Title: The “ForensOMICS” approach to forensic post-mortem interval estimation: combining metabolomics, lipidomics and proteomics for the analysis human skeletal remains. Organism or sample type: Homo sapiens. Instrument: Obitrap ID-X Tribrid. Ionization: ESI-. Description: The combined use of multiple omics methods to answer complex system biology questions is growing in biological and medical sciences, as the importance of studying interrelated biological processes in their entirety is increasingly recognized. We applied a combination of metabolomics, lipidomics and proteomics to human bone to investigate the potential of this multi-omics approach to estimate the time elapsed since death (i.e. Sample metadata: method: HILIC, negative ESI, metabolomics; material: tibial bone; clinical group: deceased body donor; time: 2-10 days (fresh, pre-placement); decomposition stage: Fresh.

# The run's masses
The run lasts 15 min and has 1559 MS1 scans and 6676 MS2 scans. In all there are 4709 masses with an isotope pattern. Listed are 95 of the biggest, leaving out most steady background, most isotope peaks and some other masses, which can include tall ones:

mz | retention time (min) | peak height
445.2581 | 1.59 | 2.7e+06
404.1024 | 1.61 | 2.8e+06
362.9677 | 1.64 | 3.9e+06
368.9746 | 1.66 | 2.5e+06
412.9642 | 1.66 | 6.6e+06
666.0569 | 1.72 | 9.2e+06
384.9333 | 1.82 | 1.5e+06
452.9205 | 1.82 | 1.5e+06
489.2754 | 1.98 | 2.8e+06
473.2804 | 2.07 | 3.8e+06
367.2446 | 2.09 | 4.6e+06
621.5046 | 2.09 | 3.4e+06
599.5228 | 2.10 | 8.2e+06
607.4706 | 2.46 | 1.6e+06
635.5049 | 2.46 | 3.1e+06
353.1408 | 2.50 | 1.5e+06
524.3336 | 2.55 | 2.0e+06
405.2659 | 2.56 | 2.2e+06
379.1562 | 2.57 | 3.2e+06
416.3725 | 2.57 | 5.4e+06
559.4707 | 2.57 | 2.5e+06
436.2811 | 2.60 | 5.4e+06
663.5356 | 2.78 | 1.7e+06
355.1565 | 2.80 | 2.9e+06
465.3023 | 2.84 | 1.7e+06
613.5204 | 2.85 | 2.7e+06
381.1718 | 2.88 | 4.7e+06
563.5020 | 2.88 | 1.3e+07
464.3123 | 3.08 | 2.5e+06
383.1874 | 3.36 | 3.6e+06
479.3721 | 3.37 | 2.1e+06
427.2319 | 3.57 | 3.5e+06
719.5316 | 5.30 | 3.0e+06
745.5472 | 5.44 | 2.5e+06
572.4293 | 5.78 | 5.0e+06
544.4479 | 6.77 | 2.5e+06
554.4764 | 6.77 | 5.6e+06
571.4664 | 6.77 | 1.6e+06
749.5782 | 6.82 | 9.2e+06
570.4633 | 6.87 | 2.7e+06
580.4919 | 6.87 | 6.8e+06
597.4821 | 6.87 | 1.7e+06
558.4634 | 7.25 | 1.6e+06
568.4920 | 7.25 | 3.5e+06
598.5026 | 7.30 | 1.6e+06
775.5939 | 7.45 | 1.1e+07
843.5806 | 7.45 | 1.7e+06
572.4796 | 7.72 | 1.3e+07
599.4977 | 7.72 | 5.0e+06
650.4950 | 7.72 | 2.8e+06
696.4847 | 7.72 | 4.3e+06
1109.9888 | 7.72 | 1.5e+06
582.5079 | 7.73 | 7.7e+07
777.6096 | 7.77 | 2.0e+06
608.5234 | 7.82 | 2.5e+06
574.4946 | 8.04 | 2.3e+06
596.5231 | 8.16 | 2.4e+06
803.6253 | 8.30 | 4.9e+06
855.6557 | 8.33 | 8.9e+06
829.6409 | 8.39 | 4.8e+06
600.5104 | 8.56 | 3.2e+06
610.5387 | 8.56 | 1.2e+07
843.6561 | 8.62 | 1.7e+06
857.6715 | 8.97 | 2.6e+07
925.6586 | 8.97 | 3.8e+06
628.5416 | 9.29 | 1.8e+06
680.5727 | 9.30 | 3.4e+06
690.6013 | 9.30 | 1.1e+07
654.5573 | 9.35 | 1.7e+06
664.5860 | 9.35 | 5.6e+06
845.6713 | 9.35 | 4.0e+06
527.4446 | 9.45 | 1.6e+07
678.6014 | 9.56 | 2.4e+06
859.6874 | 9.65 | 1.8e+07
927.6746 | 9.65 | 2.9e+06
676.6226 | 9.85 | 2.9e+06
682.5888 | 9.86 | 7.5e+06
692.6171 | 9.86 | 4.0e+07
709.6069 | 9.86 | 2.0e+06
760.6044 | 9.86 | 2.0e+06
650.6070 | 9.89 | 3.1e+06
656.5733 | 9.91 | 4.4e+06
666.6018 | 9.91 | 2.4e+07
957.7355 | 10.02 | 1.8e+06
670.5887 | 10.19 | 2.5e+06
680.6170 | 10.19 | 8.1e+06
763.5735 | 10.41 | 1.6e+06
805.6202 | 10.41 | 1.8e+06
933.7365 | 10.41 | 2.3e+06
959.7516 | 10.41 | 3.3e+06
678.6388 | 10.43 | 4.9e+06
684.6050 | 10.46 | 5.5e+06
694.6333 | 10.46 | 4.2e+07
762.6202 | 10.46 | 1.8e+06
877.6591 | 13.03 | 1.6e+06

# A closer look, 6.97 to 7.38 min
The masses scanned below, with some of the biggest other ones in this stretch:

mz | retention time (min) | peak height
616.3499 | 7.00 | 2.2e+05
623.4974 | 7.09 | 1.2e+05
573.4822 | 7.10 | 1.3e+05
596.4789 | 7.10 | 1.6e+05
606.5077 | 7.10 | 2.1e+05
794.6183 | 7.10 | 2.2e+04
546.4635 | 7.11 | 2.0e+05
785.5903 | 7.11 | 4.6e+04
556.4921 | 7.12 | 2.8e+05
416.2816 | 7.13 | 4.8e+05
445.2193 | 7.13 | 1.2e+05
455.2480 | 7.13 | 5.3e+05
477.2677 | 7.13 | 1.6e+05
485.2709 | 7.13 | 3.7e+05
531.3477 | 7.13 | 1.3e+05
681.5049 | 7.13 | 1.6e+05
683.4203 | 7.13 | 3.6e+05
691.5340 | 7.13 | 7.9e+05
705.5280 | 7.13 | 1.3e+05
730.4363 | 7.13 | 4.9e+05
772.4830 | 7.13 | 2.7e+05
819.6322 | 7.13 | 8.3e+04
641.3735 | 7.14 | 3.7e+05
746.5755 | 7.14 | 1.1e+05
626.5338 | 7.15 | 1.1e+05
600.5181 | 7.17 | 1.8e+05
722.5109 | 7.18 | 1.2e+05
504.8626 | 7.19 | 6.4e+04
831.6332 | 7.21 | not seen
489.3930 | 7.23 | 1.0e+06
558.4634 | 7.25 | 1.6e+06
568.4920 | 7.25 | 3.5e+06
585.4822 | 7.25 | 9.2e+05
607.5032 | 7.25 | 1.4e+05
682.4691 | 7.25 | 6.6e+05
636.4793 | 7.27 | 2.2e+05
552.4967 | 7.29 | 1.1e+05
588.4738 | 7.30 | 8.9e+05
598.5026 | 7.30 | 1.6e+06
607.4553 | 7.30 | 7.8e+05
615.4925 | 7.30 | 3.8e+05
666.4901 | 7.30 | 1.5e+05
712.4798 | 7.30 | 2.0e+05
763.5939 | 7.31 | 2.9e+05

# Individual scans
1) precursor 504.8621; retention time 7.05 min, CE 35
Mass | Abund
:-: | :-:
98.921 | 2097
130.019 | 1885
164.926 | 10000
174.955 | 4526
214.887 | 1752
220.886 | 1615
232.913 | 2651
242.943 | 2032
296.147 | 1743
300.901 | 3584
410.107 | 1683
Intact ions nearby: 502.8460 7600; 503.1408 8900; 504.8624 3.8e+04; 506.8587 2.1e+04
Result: Reads as inorganic or metal-containing ion. (p = 0.80)

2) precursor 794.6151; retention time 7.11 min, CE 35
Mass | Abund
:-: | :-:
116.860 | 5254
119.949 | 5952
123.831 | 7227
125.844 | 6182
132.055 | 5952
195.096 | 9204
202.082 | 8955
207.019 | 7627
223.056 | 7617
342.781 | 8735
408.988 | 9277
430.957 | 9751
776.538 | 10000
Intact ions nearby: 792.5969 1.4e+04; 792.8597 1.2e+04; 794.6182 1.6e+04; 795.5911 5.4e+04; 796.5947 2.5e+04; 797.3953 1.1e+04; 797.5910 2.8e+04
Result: Ion formula probably C47H85O9-. What was isolated is the M+1 isotope of that ion.

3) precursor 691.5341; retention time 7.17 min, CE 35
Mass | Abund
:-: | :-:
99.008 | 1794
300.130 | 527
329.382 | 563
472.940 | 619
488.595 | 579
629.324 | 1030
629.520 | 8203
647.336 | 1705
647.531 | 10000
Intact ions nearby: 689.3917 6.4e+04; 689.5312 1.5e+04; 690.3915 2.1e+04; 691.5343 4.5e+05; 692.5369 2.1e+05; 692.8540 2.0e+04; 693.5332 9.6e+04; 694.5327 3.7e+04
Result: Reads as inorganic or metal-containing ion. (p = 0.80)

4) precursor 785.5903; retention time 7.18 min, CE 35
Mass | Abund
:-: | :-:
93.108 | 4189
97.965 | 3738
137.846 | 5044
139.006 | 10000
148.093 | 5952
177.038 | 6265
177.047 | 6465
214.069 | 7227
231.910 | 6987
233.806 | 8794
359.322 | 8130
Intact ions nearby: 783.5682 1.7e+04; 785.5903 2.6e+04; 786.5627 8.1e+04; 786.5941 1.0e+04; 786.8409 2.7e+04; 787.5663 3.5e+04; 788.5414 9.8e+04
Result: The ion is C48H81O8-. This scan alone may not settle the call. Some main peaks are unassigned, so the spectrum may be mixed.

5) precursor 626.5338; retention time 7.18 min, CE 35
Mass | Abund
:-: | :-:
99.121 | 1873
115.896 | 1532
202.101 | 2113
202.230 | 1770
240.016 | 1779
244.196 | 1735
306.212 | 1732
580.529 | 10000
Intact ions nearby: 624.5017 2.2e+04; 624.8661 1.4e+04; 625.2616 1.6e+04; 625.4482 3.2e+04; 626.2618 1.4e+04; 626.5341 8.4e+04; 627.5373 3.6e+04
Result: Ion formula probably C37H72NO6-.

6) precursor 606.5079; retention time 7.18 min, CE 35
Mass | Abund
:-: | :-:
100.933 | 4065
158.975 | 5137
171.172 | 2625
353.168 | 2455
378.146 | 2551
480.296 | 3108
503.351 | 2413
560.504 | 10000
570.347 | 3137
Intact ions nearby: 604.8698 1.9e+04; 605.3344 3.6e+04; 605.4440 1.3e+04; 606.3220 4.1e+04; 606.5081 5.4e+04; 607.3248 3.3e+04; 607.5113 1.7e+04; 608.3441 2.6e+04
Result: Ion formula probably C37H68NO5-. Some main peaks are unassigned, so the spectrum may be mixed.

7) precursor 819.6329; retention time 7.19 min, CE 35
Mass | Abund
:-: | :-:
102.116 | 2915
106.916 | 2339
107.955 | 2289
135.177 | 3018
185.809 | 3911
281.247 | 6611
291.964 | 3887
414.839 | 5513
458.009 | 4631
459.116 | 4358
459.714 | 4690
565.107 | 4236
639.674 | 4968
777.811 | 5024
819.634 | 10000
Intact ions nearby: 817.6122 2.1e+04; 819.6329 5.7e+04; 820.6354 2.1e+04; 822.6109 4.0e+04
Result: The ion is C49H87O9-. This scan alone may not settle the call. Some main peaks are unassigned, so the spectrum may be mixed.

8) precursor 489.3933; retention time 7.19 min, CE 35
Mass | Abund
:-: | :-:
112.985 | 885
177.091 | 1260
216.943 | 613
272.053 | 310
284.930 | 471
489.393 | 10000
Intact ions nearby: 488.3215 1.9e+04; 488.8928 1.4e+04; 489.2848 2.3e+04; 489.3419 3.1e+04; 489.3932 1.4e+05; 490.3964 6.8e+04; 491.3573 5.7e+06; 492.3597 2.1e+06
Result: The ion is C31H53O4-. This scan alone may not settle the call.

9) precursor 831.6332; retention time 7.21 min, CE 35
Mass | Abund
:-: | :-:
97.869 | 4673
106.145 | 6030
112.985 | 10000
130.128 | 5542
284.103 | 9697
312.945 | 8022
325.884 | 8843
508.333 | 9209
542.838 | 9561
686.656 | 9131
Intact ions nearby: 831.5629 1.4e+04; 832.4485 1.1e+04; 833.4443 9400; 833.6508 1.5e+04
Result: The ion is C50H87O9-. This scan alone may not settle the call. Some main peaks are unassigned, so the spectrum may be mixed.

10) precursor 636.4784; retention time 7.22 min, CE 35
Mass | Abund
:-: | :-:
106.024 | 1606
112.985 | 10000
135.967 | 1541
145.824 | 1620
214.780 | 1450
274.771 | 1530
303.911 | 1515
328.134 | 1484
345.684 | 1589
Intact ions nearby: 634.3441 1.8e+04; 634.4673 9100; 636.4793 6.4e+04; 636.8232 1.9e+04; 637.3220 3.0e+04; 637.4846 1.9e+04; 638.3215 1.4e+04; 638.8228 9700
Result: The ion is C35H67NNaO7-. This ion alone may not settle the call.

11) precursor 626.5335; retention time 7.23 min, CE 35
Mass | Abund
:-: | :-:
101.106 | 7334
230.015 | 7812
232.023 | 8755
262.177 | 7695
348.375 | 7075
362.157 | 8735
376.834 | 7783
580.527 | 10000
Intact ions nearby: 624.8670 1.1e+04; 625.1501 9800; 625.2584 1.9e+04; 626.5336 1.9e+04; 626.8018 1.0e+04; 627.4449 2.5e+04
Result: Ion formula probably C37H72NO6-. Some main peaks are unassigned, so the spectrum may be mixed.

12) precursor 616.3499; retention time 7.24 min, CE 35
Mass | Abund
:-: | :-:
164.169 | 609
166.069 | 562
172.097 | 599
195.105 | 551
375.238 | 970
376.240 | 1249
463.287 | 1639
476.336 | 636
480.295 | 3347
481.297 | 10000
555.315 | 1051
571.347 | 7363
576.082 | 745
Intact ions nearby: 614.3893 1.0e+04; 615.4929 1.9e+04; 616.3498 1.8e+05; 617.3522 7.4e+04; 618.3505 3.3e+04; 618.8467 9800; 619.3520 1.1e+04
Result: Formula candidates: C34H50NO9-, score 0.19.

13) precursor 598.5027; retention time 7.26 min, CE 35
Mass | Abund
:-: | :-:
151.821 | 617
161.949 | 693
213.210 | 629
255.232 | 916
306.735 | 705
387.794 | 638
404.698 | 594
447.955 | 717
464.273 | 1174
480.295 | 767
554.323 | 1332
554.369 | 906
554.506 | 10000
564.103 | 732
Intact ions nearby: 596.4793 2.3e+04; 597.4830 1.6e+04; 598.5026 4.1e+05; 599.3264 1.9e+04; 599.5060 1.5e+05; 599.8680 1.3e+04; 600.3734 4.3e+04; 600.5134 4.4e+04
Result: The ion is C35H68NO6-. This scan alone may not settle the call.

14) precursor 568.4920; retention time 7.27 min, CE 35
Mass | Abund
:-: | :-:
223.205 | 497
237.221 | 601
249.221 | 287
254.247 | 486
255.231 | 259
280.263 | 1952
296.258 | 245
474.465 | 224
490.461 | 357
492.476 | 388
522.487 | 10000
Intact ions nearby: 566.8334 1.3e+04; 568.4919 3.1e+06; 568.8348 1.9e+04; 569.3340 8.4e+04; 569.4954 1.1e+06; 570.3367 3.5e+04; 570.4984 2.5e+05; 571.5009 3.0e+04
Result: The ion is C34H66NO5-. (p = 1.00). Likely class: Sphingolipids.
Peak formulas, by exact mass: 223.205 C15H27O- | 237.221 C16H29O- | 254.247 C16H32NO- | 280.263 C18H34NO- | 522.487 C33H64NO3- (loss of CH2O2)

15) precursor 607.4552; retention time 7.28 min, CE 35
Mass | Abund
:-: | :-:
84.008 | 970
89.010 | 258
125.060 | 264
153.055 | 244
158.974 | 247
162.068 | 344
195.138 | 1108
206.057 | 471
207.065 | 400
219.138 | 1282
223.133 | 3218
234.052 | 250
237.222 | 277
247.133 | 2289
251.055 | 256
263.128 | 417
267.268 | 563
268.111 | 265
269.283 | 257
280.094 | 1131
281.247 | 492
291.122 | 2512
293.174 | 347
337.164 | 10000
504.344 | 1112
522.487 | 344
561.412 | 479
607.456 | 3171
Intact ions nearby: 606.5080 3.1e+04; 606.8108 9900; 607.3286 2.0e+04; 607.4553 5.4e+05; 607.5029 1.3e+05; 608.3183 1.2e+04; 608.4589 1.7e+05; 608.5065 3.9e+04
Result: Likely formula C36H64O7 ([M-H]-, ion C36H63O7-). (p = 0.88).
Peak formulas, by exact mass: 195.138 C12H19O2- | 219.138 C14H19O2- | 223.133 C13H19O3- | 247.133 C15H19O3- | 263.128 C15H19O4- | 267.268 C18H35O- | 281.247 C18H33O2- | 291.122 C16H19O5- | 337.164 C18H25O6- | 561.412 C34H57O6- (loss of C2H6O) | 607.456 precursor

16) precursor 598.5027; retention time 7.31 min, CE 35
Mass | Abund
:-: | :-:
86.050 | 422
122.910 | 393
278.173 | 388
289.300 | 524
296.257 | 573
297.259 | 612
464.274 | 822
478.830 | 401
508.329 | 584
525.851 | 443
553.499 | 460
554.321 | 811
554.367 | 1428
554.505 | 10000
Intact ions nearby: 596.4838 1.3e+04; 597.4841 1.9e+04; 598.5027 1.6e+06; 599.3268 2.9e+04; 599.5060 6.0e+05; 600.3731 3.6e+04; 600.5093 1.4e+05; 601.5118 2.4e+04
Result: The ion is C35H68NO6-. This scan alone may not settle the call.

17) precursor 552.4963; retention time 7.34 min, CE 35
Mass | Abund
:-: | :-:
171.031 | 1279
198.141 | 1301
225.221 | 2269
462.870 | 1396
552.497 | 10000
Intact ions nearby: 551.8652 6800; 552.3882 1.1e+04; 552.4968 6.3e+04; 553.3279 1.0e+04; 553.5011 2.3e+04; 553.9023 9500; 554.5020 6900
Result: Comes out with scan 13, and the two masses fit one molecule, C34H67NO4, as [M+HCOO]- there and [M-H]- here. A weak lead: Cer 34:1;O3, C34H67NO4, [M-H]-. This ion alone may not settle the call. (p = 0.61).
Peak formulas, by exact mass: 225.221 C15H29O- | 552.497 precursor

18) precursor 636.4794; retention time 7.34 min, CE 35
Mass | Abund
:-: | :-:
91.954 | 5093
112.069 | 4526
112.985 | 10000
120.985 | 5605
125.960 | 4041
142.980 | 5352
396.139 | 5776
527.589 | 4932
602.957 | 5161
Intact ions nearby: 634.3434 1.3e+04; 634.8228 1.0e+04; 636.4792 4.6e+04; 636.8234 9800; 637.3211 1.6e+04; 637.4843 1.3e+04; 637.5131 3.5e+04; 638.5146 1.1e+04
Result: Appears at about the same time as scan 14, and the two masses fit one molecule, C33H65NO3, as [M+HCOO]- there and [M+HCOO+HCOONa]- here. So this ion is probably C35H67NNaO7-.

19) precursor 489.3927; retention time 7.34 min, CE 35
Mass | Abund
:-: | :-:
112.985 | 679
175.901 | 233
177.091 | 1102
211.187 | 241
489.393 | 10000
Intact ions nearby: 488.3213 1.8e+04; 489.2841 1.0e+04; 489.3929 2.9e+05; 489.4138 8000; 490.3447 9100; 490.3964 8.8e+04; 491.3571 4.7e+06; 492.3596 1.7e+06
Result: Ion formula probably C31H53O4-.

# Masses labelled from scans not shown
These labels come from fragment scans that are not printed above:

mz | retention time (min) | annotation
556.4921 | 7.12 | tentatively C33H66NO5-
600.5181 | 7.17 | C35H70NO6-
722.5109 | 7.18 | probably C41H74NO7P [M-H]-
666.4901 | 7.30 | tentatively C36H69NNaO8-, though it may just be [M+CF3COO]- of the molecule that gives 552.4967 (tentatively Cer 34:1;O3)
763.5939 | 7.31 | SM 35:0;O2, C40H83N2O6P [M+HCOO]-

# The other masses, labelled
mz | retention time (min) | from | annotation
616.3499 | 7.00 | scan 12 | unknown
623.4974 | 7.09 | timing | probably [M+NO3]- of the molecule that gives 606.5077 (tentatively C36H67NO3)
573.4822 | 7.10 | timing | probably [M+NO3]- of the molecule that gives 556.4921 (tentatively C32H65NO3)
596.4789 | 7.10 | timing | probably [M+Cl]- of the molecule that gives 606.5077 (tentatively C36H67NO3)
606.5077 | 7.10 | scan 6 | tentatively C37H68NO5- (the spectrum may be mixed), which with 596.4789 and 623.4974 fits [M+HCOO]- of C36H67NO3
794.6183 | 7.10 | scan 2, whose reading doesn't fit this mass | unknown
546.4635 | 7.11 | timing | probably [M+Cl]- of the molecule that gives 556.4921 (tentatively C32H65NO3)
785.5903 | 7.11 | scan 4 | probably C48H81O8- (the spectrum may be mixed)
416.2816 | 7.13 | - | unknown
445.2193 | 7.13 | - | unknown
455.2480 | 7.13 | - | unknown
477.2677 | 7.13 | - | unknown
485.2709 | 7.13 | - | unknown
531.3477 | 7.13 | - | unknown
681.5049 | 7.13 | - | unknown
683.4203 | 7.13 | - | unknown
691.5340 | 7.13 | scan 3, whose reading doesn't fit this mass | unknown
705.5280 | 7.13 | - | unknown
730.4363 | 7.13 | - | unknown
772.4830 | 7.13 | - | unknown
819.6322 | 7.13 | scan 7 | probably C49H87O9- (the spectrum may be mixed)
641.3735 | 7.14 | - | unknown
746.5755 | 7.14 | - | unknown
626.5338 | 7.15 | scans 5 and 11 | tentatively C37H72NO6-
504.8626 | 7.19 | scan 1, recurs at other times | probably an inorganic or metal-containing ion (perhaps background, or a peak's tail)
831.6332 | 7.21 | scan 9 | probably C50H87O9- (the spectrum may be mixed) (not in the survey scan, so doubtful)
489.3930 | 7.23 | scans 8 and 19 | probably C31H53O4-
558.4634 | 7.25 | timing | probably [M+Cl]- of the molecule that gives 568.4920 (C33H65NO3)
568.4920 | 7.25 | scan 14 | C34H66NO5-, which with 558.4634, 585.4822 and 636.4793 fits [M+HCOO]- of C33H65NO3
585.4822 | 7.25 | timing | probably [M+NO3]- of the molecule that gives 568.4920 (C33H65NO3)
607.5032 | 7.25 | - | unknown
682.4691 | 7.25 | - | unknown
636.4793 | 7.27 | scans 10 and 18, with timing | probably [M+HCOO+HCOONa]- of the molecule that gives 568.4920 (C33H65NO3)
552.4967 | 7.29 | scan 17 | tentatively Cer 34:1;O3, C34H67NO4 [M-H]-
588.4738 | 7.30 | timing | probably [M+Cl]- of the molecule that gives 552.4967 (tentatively Cer 34:1;O3)
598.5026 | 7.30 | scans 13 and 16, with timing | probably [M+HCOO]- of the molecule that gives 552.4967 (tentatively Cer 34:1;O3)
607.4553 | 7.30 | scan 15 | probably C36H64O7 [M-H]-
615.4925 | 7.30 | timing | probably [M+NO3]- of the molecule that gives 552.4967 (tentatively Cer 34:1;O3)
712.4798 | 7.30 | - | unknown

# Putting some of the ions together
- At 7.10 min, 3 masses probably come from one molecule, C36H67NO3: 606.5077 [M+HCOO]-, 596.4789 [M+Cl]- and 623.4974 [M+NO3]-.
- At 7.12 min, 3 masses probably come from one molecule, C32H65NO3: 556.4921 [M+HCOO]-, 546.4635 [M+Cl]- and 573.4822 [M+NO3]-.
- At 7.25 min, 4 masses probably come from one molecule, C33H65NO3: 568.4920 [M+HCOO]-, 558.4634 [M+Cl]-, 585.4822 [M+NO3]- and 636.4793 [M+HCOO+HCOONa]-.
- At 7.29 min, 4 masses probably come from one molecule, tentatively Cer 34:1;O3 (C34H67NO4): 552.4967 [M-H]-, 598.5026 [M+HCOO]-, 588.4738 [M+Cl]- and 615.4925 [M+NO3]-.